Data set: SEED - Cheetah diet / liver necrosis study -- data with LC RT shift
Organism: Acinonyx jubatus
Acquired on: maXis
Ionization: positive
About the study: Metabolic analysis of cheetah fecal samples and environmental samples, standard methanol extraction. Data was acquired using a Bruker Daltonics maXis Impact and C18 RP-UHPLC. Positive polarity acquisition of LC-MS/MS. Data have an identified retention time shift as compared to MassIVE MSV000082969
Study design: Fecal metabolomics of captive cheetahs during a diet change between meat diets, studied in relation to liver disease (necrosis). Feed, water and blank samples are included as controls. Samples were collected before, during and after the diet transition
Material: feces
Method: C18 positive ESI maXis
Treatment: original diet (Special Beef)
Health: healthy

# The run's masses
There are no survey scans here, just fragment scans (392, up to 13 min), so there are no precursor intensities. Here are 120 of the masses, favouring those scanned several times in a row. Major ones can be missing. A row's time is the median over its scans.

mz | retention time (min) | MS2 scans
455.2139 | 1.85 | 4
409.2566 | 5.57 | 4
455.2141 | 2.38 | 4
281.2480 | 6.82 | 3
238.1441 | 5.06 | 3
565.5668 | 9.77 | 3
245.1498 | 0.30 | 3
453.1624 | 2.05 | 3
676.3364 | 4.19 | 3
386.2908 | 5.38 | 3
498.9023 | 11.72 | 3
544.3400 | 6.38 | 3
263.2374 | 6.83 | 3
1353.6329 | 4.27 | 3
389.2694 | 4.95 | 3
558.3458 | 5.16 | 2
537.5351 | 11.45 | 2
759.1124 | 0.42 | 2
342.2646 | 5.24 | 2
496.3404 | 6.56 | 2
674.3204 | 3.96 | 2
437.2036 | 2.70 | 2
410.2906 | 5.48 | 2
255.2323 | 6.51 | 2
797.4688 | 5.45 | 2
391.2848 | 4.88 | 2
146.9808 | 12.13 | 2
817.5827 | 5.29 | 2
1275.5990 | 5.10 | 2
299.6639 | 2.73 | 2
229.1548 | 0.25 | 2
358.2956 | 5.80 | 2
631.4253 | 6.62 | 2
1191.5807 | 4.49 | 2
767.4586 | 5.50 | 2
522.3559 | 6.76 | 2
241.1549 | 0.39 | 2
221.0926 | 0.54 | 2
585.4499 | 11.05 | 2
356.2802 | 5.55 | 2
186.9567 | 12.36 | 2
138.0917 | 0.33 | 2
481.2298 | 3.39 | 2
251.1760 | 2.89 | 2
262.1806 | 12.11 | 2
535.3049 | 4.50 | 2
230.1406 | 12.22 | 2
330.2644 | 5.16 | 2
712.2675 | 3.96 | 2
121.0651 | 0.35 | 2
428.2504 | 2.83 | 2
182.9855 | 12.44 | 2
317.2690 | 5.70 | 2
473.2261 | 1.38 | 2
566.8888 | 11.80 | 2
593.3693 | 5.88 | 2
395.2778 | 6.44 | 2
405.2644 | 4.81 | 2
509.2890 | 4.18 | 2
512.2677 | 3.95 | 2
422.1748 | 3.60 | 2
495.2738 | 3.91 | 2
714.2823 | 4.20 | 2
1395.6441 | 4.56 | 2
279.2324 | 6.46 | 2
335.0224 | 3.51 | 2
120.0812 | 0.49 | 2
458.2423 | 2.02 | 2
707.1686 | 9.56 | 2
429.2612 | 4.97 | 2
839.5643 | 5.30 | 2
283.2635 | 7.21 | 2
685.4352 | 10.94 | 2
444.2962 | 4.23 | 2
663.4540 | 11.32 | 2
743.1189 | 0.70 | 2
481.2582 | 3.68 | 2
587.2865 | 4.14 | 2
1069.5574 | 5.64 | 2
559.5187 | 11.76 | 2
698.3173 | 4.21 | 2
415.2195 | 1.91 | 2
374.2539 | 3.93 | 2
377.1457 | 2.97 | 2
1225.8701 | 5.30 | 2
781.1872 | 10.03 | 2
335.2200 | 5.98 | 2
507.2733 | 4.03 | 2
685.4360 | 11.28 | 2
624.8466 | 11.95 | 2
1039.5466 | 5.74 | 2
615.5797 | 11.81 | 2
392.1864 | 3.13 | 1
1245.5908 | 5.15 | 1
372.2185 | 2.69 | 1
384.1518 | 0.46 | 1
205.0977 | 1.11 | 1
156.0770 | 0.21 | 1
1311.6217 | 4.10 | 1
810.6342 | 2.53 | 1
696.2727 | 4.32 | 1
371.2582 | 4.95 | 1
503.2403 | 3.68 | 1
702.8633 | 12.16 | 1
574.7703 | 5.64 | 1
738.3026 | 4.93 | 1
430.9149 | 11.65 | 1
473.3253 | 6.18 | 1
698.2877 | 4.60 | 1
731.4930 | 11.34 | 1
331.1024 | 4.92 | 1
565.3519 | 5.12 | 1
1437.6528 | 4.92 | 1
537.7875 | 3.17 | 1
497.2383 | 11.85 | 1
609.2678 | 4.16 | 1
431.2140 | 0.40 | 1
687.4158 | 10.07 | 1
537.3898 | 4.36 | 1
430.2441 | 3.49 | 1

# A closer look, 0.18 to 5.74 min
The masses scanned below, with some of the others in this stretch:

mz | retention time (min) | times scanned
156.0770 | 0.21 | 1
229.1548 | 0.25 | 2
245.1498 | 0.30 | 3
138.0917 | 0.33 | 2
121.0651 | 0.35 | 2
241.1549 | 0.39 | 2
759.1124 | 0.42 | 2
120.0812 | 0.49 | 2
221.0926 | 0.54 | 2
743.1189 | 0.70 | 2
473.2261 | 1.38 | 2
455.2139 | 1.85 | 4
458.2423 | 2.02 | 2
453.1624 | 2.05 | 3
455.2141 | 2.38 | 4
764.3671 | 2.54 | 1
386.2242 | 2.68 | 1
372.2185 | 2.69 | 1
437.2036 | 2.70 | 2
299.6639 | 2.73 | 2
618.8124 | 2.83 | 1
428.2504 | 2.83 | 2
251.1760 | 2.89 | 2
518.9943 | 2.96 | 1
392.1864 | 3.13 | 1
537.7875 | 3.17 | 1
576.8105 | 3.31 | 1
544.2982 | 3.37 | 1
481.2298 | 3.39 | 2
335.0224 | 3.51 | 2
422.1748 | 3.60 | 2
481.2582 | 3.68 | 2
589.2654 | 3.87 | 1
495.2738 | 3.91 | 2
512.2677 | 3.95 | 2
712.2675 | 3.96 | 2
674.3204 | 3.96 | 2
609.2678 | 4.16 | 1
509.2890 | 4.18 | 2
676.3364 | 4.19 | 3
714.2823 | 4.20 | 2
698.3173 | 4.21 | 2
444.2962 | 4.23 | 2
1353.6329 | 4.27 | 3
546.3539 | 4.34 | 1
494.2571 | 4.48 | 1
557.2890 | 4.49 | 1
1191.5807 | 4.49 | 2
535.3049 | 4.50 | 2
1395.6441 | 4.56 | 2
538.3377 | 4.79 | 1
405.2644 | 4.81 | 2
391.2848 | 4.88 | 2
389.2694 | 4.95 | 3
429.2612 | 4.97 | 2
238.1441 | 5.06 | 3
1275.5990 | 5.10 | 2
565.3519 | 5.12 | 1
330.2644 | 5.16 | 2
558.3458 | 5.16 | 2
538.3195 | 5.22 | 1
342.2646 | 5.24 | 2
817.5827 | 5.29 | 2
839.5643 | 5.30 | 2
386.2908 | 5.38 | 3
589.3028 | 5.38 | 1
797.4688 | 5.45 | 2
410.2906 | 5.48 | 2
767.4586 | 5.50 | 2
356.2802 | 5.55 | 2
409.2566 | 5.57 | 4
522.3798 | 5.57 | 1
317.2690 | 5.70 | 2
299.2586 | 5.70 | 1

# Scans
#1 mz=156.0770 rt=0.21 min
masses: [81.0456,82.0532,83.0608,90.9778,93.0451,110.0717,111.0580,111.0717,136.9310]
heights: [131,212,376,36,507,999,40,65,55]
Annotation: [M+H]+ of histidine (C6H9N3O2); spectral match. NC(Cc1cnc[nH]1)C(=O)O A positional isomer or stereoisomer could give the same spectrum. Class: Organic acids and derivatives > Carboxylic acids and derivatives.
Annotated peaks:
110.0717: C5H8N3+ histidine immonium
93.0451: C5H5N2+
83.0608: C4H7N2+
81.0456: C4H5N2+

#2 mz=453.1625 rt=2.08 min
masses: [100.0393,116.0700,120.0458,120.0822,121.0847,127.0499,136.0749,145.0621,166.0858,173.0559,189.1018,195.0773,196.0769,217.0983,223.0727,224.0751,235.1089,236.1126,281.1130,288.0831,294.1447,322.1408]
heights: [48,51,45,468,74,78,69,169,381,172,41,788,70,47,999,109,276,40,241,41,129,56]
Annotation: Likely formula C19H24N4O9 ([M+H]+, ion C19H25N4O9+). Confidence 0.96.
Annotated peaks:
322.1408: C15H20N3O5+
294.1447: C14H20N3O4+
288.0831: C10H14N3O7+
281.1130: C13H17N2O5+
235.1089: C12H15N2O3+
223.0727: C10H11N2O4+
217.0983: C12H13N2O2+
196.0769: C13H10NO+
195.0773: C9H11N2O3+
173.0559: C6H9N2O4+
166.0858: C7H10N4O+•
145.0621: C5H9N2O3+
127.0499: C5H7N2O2+
120.0822: C8H10N+
120.0458: C7H6NO+
100.0393: C4H6NO2+
Ranked candidates for C19H24N4O9 [M+H]+:
NC(CC(=O)O)C(=O)NCC(=O)NC(CC(=O)O)C(=O)NC(Cc1ccccc1)C(=O)O (in silico) (8%)
NCC(=O)NC(CC(=O)O)C(=O)NC(CC(=O)O)C(=O)NC(Cc1ccccc1)C(=O)O (in silico) (7%)
something else (85%)

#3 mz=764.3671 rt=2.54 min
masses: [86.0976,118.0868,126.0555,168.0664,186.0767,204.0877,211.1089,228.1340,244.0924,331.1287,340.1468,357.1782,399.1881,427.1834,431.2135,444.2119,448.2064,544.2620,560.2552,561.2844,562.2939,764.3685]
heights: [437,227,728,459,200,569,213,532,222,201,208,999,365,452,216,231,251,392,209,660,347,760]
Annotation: Ion formula probably C31H54N7O15+. Confidence 0.52.
Annotated peaks:
764.3685: precursor
562.2939: C20H44N5O13+
448.2064: C17H30N5O9+
244.0924: C7H12N6O4+•
228.1340: C8H16N6O2+•
211.1089: C10H15N2O3+
186.0767: C8H12NO4+
168.0664: C8H10NO3+
126.0555: C6H8NO2+
118.0868: C5H12NO2+
86.0976: C5H12N+

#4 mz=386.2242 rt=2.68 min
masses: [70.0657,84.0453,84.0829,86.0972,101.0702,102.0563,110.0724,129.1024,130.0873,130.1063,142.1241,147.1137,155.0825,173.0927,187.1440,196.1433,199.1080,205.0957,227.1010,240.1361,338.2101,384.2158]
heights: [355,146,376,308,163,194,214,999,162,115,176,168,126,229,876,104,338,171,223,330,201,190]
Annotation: Low-mass fragments fit 173.0927 C7H13N2O3+, 155.0825 C7H11N2O2+, 147.1137 C6H15N2O2+, 130.0873 C6H12NO2+, 129.1024 C6H13N2O+, 86.0972 C5H12N+, 84.0453 C4H6NO+, 70.0657 C4H8N+.

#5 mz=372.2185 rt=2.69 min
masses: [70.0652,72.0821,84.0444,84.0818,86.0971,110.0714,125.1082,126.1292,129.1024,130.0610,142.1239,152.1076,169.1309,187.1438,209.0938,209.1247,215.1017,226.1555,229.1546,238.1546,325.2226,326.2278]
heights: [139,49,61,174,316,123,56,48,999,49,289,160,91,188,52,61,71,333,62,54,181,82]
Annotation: Low-mass fragments fit 152.1076 C9H14NO+, 125.1082 C7H13N2+, 110.0714 C5H8N3+, 86.0971 C5H12N+, 84.0818 C5H10N+, 84.0444 C4H6NO+, 70.0652 C4H8N+.

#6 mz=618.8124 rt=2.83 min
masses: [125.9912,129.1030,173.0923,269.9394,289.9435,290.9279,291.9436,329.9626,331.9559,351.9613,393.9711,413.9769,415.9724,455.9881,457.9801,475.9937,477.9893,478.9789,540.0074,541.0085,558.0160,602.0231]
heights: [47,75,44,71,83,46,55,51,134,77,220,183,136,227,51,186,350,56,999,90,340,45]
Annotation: Likely inorganic or metal-containing ion. Confidence 0.80.

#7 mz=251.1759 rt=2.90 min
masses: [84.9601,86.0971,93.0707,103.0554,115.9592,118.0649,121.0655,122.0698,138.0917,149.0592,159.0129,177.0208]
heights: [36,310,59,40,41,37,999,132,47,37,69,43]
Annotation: Likely formula C14H22N2O2 ([M+H]+, ion C14H23N2O2+). Confidence 0.91.
Annotated peaks:
138.0917: C8H12NO+
121.0655: C8H9O+
103.0554: C8H7+
93.0707: C7H9+
86.0971: C5H12N+

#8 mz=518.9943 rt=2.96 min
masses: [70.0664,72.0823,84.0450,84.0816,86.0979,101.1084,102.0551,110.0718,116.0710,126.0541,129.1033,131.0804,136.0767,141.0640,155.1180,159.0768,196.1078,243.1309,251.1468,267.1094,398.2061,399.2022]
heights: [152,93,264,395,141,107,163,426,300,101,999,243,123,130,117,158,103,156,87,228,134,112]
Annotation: Low-mass fragments fit 159.0768 C6H11N2O3+, 136.0767 C8H10NO+, 129.1033 C6H13N2O+, 116.0710 C5H10NO2+, 110.0718 C5H8N3+, 102.0551 C4H8NO2+, 101.1084 C5H13N2+, 84.0816 C5H10N+, 84.0450 C4H6NO+.

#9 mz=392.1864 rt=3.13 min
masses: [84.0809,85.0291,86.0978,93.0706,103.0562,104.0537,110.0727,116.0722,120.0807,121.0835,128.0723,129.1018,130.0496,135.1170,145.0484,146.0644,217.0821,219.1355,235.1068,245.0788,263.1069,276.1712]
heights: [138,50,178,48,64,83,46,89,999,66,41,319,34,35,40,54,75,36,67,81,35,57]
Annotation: Low-mass fragments fit 120.0807 C8H10N+, 85.0291 C4H5O2+, 84.0809 C5H10N+.

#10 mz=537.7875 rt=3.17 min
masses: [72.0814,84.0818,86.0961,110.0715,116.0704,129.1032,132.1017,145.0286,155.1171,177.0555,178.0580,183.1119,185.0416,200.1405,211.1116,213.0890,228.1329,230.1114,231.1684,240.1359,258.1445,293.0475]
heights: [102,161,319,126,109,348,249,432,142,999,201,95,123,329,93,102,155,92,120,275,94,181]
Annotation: Low-mass fragments fit 129.1032 C6H13N2O+, 116.0704 C5H10NO2+, 110.0715 C5H8N3+, 86.0961 C5H12N+, 72.0814 C4H10N+.

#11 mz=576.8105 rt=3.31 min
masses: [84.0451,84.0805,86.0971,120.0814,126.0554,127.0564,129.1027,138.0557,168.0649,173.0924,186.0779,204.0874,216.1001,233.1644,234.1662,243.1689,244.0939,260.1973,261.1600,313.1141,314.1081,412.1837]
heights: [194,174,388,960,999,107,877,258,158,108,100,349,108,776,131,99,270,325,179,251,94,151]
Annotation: Low-mass fragments fit 173.0924 C7H13N2O3+, 138.0557 C7H8NO2+, 129.1027 C6H13N2O+, 126.0554 C6H8NO2+, 120.0814 C8H10N+, 86.0971 C5H12N+, 84.0805 C5H10N+, 84.0451 C4H6NO+.

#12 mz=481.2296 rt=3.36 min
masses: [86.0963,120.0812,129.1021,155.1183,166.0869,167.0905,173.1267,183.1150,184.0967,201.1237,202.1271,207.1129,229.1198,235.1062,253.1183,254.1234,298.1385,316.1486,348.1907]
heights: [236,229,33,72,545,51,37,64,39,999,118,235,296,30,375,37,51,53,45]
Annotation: Likely formula C22H32N4O8 ([M+H]+, ion C22H33N4O8+). Confidence 0.98. Likely class: Polypeptides.
Annotated peaks:
253.1183: C12H17N2O4+
229.1198: C10H17N2O4+
207.1129: C11H15N2O2+
201.1237: C9H17N2O3+
166.0869: C9H12NO2+
155.1183: C8H15N2O+
120.0812: C8H10N+
86.0963: C5H12N+
Ranked candidates for C22H32N4O8 [M+H]+:
CC(C)CC(NC(=O)C(N)CC(=O)O)C(=O)NC(CO)C(=O)NC(Cc1ccccc1)C(=O)O (in silico) (8%)
CCC(C)C(NC(=O)C(N)CC(=O)O)C(=O)NC(CO)C(=O)NC(Cc1ccccc1)C(=O)O (in silico) (6%)
something else (86%)

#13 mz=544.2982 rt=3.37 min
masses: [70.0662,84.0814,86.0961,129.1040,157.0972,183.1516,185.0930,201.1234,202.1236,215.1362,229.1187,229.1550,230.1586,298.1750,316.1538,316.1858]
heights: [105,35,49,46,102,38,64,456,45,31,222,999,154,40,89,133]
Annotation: Likely formula C24H41N5O9 ([M+H]+, ion C24H42N5O9+). Confidence 0.97. Likely class: Polypeptides.
Annotated peaks:
229.1550: C11H21N2O3+
229.1187: C10H17N2O4+
202.1236: C13H16NO+
201.1234: C9H17N2O3+
185.0930: C8H13N2O3+
157.0972: C7H13N2O2+
86.0961: C5H12N+
70.0662: C4H8N+

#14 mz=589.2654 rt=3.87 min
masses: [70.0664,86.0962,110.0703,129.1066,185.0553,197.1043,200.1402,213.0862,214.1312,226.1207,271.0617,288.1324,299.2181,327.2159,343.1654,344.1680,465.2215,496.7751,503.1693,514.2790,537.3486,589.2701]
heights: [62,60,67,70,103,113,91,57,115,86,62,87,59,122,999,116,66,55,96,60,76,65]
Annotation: Low-mass fragments fit 86.0962 C5H12N+.

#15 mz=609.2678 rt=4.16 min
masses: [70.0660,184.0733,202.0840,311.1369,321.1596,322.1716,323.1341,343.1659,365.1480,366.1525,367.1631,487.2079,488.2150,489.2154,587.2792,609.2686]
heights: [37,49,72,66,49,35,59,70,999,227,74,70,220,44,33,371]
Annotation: Likely formula C33H38N4O6 ([M+Na]+, ion C33H38N4NaO6+). Confidence 0.92. Likely class: Tetrapyrroles and derivatives. Another ion of the same compound would help confirm this.
Annotated peaks:
609.2686: precursor
343.1659: C19H23N2O4+
323.1341: C12H20N4NaO5+
202.0840: C10H13NNaO2+

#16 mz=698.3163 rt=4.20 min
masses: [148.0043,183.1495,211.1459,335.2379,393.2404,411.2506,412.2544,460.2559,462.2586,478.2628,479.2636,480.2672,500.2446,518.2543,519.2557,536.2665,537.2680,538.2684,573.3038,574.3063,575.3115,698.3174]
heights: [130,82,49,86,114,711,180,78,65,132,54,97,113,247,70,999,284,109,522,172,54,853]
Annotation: Likely formula C32H53NO12S ([M+Na]+, ion C32H53NNaO12S+). Confidence 0.98. Likely class: Steroids and steroid derivatives.
Annotated peaks:
698.3174: precursor
573.3038: C30H46NaO9+
536.2665: C26H43NNaO7S+
460.2559: C22H38NO9+
411.2506: C24H36NaO4+
393.2404: C24H34NaO3+

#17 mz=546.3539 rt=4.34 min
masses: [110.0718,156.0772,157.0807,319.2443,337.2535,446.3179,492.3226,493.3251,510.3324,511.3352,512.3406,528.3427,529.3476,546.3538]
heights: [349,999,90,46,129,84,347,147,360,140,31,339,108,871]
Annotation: C30H47N3O6, seen as [M+H]+. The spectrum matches His-CA, CC(CCC(=O)NC(Cc1c[nH]cn1)C(=O)O)C1CCC2C3C(O)CC4CC(O)CCC4(C)C3CC(O)C12C (MSI level 2). Regioisomers cannot be ruled out by MS2.
Annotated peaks:
546.3538: precursor
510.3324: C30H44N3O4+
492.3226: C30H42N3O3+
446.3179: C29H40N3O+
337.2535: C24H33O+
319.2443: C24H31+
156.0772: C6H10N3O2+
110.0718: C5H8N3+ histidine immonium

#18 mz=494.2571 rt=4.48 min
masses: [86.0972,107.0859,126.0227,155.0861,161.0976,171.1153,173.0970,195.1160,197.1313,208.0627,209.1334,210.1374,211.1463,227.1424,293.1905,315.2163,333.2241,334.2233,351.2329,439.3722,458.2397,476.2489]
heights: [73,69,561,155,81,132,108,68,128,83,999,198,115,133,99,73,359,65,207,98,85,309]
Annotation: Ion formula C26H40NO6S+; adduct and structure open. Confidence 0.97. Likely class: Steroids and steroid derivatives.
Annotated peaks:
476.2489: C26H38NO5S+
351.2329: C24H31O2+
334.2233: C16H32NO6+
293.1905: C21H25O+
209.1334: C16H17+
173.0970: C12H13O+
161.0976: C11H13O+
155.0861: C12H11+
126.0227: C2H8NO3S+
107.0859: C8H11+
86.0972: C5H12N+
Ranked candidates:
CC(CCC(=O)NCCS(=O)(=O)O)C1CCC2C3C(O)CC4=CC(=O)CCC4(C)C3CC(O)C12C as [M+H-H2O]+ (in silico) (12%)
CC(CCC(=O)NCCS(=O)(=O)O)C1CCC2C3C=CC4=CC(=O)CCC4(C)C3CC(O)C12C as [M+H]+ (in silico) (9%)
something else (79%)

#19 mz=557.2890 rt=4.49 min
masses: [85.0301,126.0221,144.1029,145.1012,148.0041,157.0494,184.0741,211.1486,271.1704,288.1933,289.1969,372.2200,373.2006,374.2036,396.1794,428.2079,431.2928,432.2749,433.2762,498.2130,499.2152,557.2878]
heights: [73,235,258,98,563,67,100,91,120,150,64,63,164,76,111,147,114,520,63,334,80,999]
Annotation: Low-mass fragments fit 145.1012 C11H13+, 144.1029 C7H14NO2+.

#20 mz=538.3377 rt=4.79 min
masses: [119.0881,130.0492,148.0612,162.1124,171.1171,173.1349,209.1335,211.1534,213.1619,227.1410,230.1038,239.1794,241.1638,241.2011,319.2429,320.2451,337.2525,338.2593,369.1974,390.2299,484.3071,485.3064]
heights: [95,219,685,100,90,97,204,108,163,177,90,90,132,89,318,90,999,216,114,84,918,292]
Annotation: Ion formula C29H48NO8+; adduct and structure open. This scan alone may not settle the call.

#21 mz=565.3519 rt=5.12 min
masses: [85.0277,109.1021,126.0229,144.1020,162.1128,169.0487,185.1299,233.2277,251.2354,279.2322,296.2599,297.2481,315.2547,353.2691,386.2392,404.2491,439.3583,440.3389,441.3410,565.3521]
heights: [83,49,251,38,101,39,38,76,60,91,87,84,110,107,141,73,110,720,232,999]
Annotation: Likely formula C27H52N2O8S ([M+H]+, ion C27H53N2O8S+). Confidence 0.97. Likely class: Fatty Acyls.
Annotated peaks:
565.3521: precursor
440.3389: C25H46NO5+
404.2491: C20H38NO5S+
353.2691: C21H37O4+
315.2547: C18H35O4+
296.2599: C18H34NO2+
279.2322: C18H31O2+
233.2277: C17H29+
185.1299: C9H17N2O2+
162.1128: C7H16NO3+
144.1020: C7H14NO2+
126.0229: C2H8NO3S+
109.1021: C8H13+
Ranked candidates for C27H52N2O8S [M+H]+:
C[N+](C)(C)CC(CC(=O)[O-])OC(=O)CCCCCCCCCCCCCCCCC(=O)NCCS(=O)(=O)O (in silico) (22%)
something else (78%)

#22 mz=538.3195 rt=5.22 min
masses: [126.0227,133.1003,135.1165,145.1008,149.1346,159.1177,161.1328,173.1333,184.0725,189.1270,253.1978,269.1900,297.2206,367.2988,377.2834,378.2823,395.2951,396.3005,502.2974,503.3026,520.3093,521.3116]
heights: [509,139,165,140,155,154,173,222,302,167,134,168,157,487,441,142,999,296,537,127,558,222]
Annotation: Precursor loses H2O to 520.3093. Low-mass fragments fit 173.1333 C13H17+, 161.1328 C12H17+, 159.1177 C12H15+.

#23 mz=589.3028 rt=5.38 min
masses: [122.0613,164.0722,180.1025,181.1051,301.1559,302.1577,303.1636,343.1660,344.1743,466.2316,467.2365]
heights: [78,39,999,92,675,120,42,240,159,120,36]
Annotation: Likely formula C33H40N4O6 ([M+H]+, ion C33H41N4O6+). Confidence 0.97. Likely class: Tetrapyrroles and derivatives.
Annotated peaks:
344.1743: C19H24N2O4+•
343.1660: C19H23N2O4+
301.1559: C17H21N2O3+
180.1025: C10H14NO2+
122.0613: C7H8NO+
Ranked candidates for C33H40N4O6 [M+H]+:
C=CC1=C(C)C(Cc2[nH]c(Cc3[nH]c(CC4NC(=O)C(C)=C4C=C)c(C)c3CCC(=O)O)c(CCC(=O)O)c2C)NC1=O (40%)
C=CC1=C(C)C(Cc2[nH]c(Cc3[nH]c(CC4NC(=O)C(C=C)=C4C)c(C)c3CCC(=O)O)c(CCC(=O)O)c2C)NC1=O (in silico) (3%)
something else (57%)

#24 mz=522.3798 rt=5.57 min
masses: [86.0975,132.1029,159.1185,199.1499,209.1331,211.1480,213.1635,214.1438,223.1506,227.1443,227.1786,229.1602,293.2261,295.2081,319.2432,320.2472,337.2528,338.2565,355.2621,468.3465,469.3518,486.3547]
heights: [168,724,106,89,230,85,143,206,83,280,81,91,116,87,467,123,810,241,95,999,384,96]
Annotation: Leucocholic acid, CC(C)CC(NC(=O)CCC(C)C1CCC2C3C(O)CC4CC(O)CCC4(C)C3CC(O)C12C)C(=O)O or a close isomer (C30H51NO6, [M+H]+). Confidence 0.96. Likely class: Steroids and steroid derivatives.
Annotated peaks:
468.3465: C27H48O6+•
229.1602: C16H21O+
227.1443: C16H19O+
214.1438: C11H20NO3+
213.1635: C16H21+
211.1480: C16H19+
209.1331: C16H17+
132.1029: C6H14NO2+
86.0975: C5H12N+
Ranked candidates for C30H51NO6 [M+H]+:
Leucocholic acid, CC(C)CC(NC(=O)CCC(C)C1CCC2C3C(O)CC4CC(O)CCC4(C)C3CC(O)C12C)C(=O)O (16%)
Ile-CA, CCC(C)C(NC(=O)CCC(C)C1CCC2C3C(O)CC4CC(O)CCC4(C)C3CC(O)C12C)C(=O)O (5%)
something else (79%)

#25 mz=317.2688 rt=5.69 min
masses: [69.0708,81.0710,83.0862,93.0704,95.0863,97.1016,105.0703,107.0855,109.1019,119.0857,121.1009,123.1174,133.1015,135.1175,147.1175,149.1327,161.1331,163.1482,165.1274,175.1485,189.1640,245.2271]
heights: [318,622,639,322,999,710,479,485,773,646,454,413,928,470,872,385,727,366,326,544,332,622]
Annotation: Likely formula C18H36O4 ([M+H]+, ion C18H37O4+). Confidence 0.99. Likely class: Fatty Acyls.
Annotated peaks:
245.2271: C18H29+
165.1274: C11H17O+
163.1482: C12H19+
161.1331: C12H17+
149.1327: C11H17+
147.1175: C11H15+
135.1175: C10H15+
133.1015: C10H13+
123.1174: C9H15+
121.1009: C9H13+
119.0857: C9H11+
109.1019: C8H13+
107.0855: C8H11+
105.0703: C8H9+
97.1016: C7H13+
95.0863: C7H11+
93.0704: C7H9+
83.0862: C6H11+
81.0710: C6H9+
69.0708: C5H9+

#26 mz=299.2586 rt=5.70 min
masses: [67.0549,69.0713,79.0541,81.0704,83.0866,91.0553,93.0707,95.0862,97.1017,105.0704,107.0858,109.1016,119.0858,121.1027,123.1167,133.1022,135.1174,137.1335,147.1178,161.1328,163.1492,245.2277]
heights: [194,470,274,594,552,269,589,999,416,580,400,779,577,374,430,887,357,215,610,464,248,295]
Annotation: Comes out with scan 25, and together they fit one molecule, C18H36O4, as [M+H]+ there and [M+H-H2O]+ here. From this scan alone: A weak lead: FA 18:1;O, C18H34O3, [M+H]+. Confidence 0.51.
Annotated peaks:
245.2277: C18H29+
163.1492: C12H19+
161.1328: C12H17+
147.1178: C11H15+
137.1335: C10H17+
135.1174: C10H15+
133.1022: C10H13+
123.1167: C9H15+
119.0858: C9H11+
109.1016: C8H13+
107.0858: C8H11+
105.0704: C8H9+
97.1017: C7H13+
95.0862: C7H11+
93.0707: C7H9+
91.0553: C7H7+
83.0866: C6H11+
81.0704: C6H9+
79.0541: C6H7+
67.0549: C5H7+

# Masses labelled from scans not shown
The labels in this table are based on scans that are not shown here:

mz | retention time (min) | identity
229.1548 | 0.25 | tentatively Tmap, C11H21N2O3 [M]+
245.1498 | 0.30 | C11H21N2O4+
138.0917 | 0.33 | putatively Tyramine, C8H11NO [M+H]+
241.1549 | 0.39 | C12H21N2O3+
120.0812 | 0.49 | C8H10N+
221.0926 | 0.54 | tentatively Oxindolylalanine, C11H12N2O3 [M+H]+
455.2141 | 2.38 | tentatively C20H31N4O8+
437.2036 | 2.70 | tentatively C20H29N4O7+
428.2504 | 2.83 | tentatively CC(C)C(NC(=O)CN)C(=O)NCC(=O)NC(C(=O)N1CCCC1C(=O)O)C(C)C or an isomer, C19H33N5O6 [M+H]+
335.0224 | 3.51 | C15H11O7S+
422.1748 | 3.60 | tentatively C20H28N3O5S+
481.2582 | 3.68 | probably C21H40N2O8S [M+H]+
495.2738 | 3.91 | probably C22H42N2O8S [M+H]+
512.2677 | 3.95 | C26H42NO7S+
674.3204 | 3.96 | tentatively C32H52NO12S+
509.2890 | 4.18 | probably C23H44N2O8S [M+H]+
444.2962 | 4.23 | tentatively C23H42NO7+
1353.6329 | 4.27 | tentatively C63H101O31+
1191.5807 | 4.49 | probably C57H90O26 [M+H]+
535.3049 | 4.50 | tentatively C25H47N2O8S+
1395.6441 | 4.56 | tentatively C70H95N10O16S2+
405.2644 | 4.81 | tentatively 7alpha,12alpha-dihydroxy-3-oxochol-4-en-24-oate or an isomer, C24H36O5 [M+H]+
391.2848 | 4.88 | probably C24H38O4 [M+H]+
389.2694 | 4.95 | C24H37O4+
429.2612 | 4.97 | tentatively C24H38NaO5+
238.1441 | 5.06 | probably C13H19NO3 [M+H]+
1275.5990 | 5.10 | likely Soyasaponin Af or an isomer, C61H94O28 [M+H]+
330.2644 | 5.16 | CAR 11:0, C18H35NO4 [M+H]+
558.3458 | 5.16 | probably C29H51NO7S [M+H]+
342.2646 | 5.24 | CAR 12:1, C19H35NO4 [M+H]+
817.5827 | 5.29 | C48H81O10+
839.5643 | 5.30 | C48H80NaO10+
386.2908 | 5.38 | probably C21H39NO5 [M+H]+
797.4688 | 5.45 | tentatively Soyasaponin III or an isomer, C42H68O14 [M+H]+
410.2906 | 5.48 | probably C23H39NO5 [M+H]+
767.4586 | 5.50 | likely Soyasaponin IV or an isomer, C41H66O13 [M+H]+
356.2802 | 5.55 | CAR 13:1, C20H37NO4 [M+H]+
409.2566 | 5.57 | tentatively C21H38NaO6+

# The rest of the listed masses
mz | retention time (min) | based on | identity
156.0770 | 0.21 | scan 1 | putatively histidine, C6H9N3O2 [M+H]+
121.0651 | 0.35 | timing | probably [M+H-NH3]+ of the molecule that gives 138.0917 (putatively Tyramine)
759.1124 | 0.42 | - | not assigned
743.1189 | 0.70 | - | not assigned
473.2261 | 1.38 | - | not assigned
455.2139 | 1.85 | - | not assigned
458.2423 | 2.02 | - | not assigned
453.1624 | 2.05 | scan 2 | probably C19H24N4O9 [M+H]+
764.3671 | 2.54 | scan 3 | tentatively C31H54N7O15+
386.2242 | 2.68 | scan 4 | not assigned
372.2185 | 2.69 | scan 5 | not assigned
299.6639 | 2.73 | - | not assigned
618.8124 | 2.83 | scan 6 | probably an inorganic or metal-containing ion
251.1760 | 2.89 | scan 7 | probably C14H22N2O2 [M+H]+
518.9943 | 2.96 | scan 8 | not assigned
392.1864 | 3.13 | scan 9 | not assigned
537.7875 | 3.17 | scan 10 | not assigned
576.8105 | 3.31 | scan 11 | not assigned
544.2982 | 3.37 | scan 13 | probably C24H41N5O9 [M+H]+
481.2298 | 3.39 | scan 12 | probably C22H32N4O8 [M+H]+
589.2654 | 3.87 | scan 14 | not assigned
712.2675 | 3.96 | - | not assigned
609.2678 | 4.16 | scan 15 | probably C33H38N4O6 [M+Na]+
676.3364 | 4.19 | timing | probably [M+H]+ of the molecule that gives 698.3173 (C32H53NO12S)
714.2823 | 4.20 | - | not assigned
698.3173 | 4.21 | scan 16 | probably C32H53NO12S [M+Na]+
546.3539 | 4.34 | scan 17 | putatively His-CA, C30H47N3O6 [M+H]+
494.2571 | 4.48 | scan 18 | C26H40NO6S+
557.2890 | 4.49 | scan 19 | not assigned
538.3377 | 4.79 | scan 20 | probably C29H48NO8+
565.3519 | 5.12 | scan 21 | probably C27H52N2O8S [M+H]+
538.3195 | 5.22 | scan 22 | not assigned
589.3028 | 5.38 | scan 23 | probably C33H40N4O6 [M+H]+
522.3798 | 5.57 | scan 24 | Leucocholic acid or an isomer, C30H51NO6 [M+H]+
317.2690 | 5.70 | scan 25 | probably C18H36O4 [M+H]+
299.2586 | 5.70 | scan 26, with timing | tentatively FA 18:1;O, C18H34O3 [M+H]+, though it may just be [M+H-H2O]+ of the molecule that gives 317.2690 (C18H36O4)

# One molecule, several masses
- At 0.33 min, 2 masses probably come from one molecule, putatively Tyramine (C8H11NO): 138.0917 [M+H]+ and 121.0651 [M+H-NH3]+.
- At 4.21 min, 2 masses probably come from one molecule, C32H53NO12S: 698.3173 [M+Na]+ and 676.3364 [M+H]+.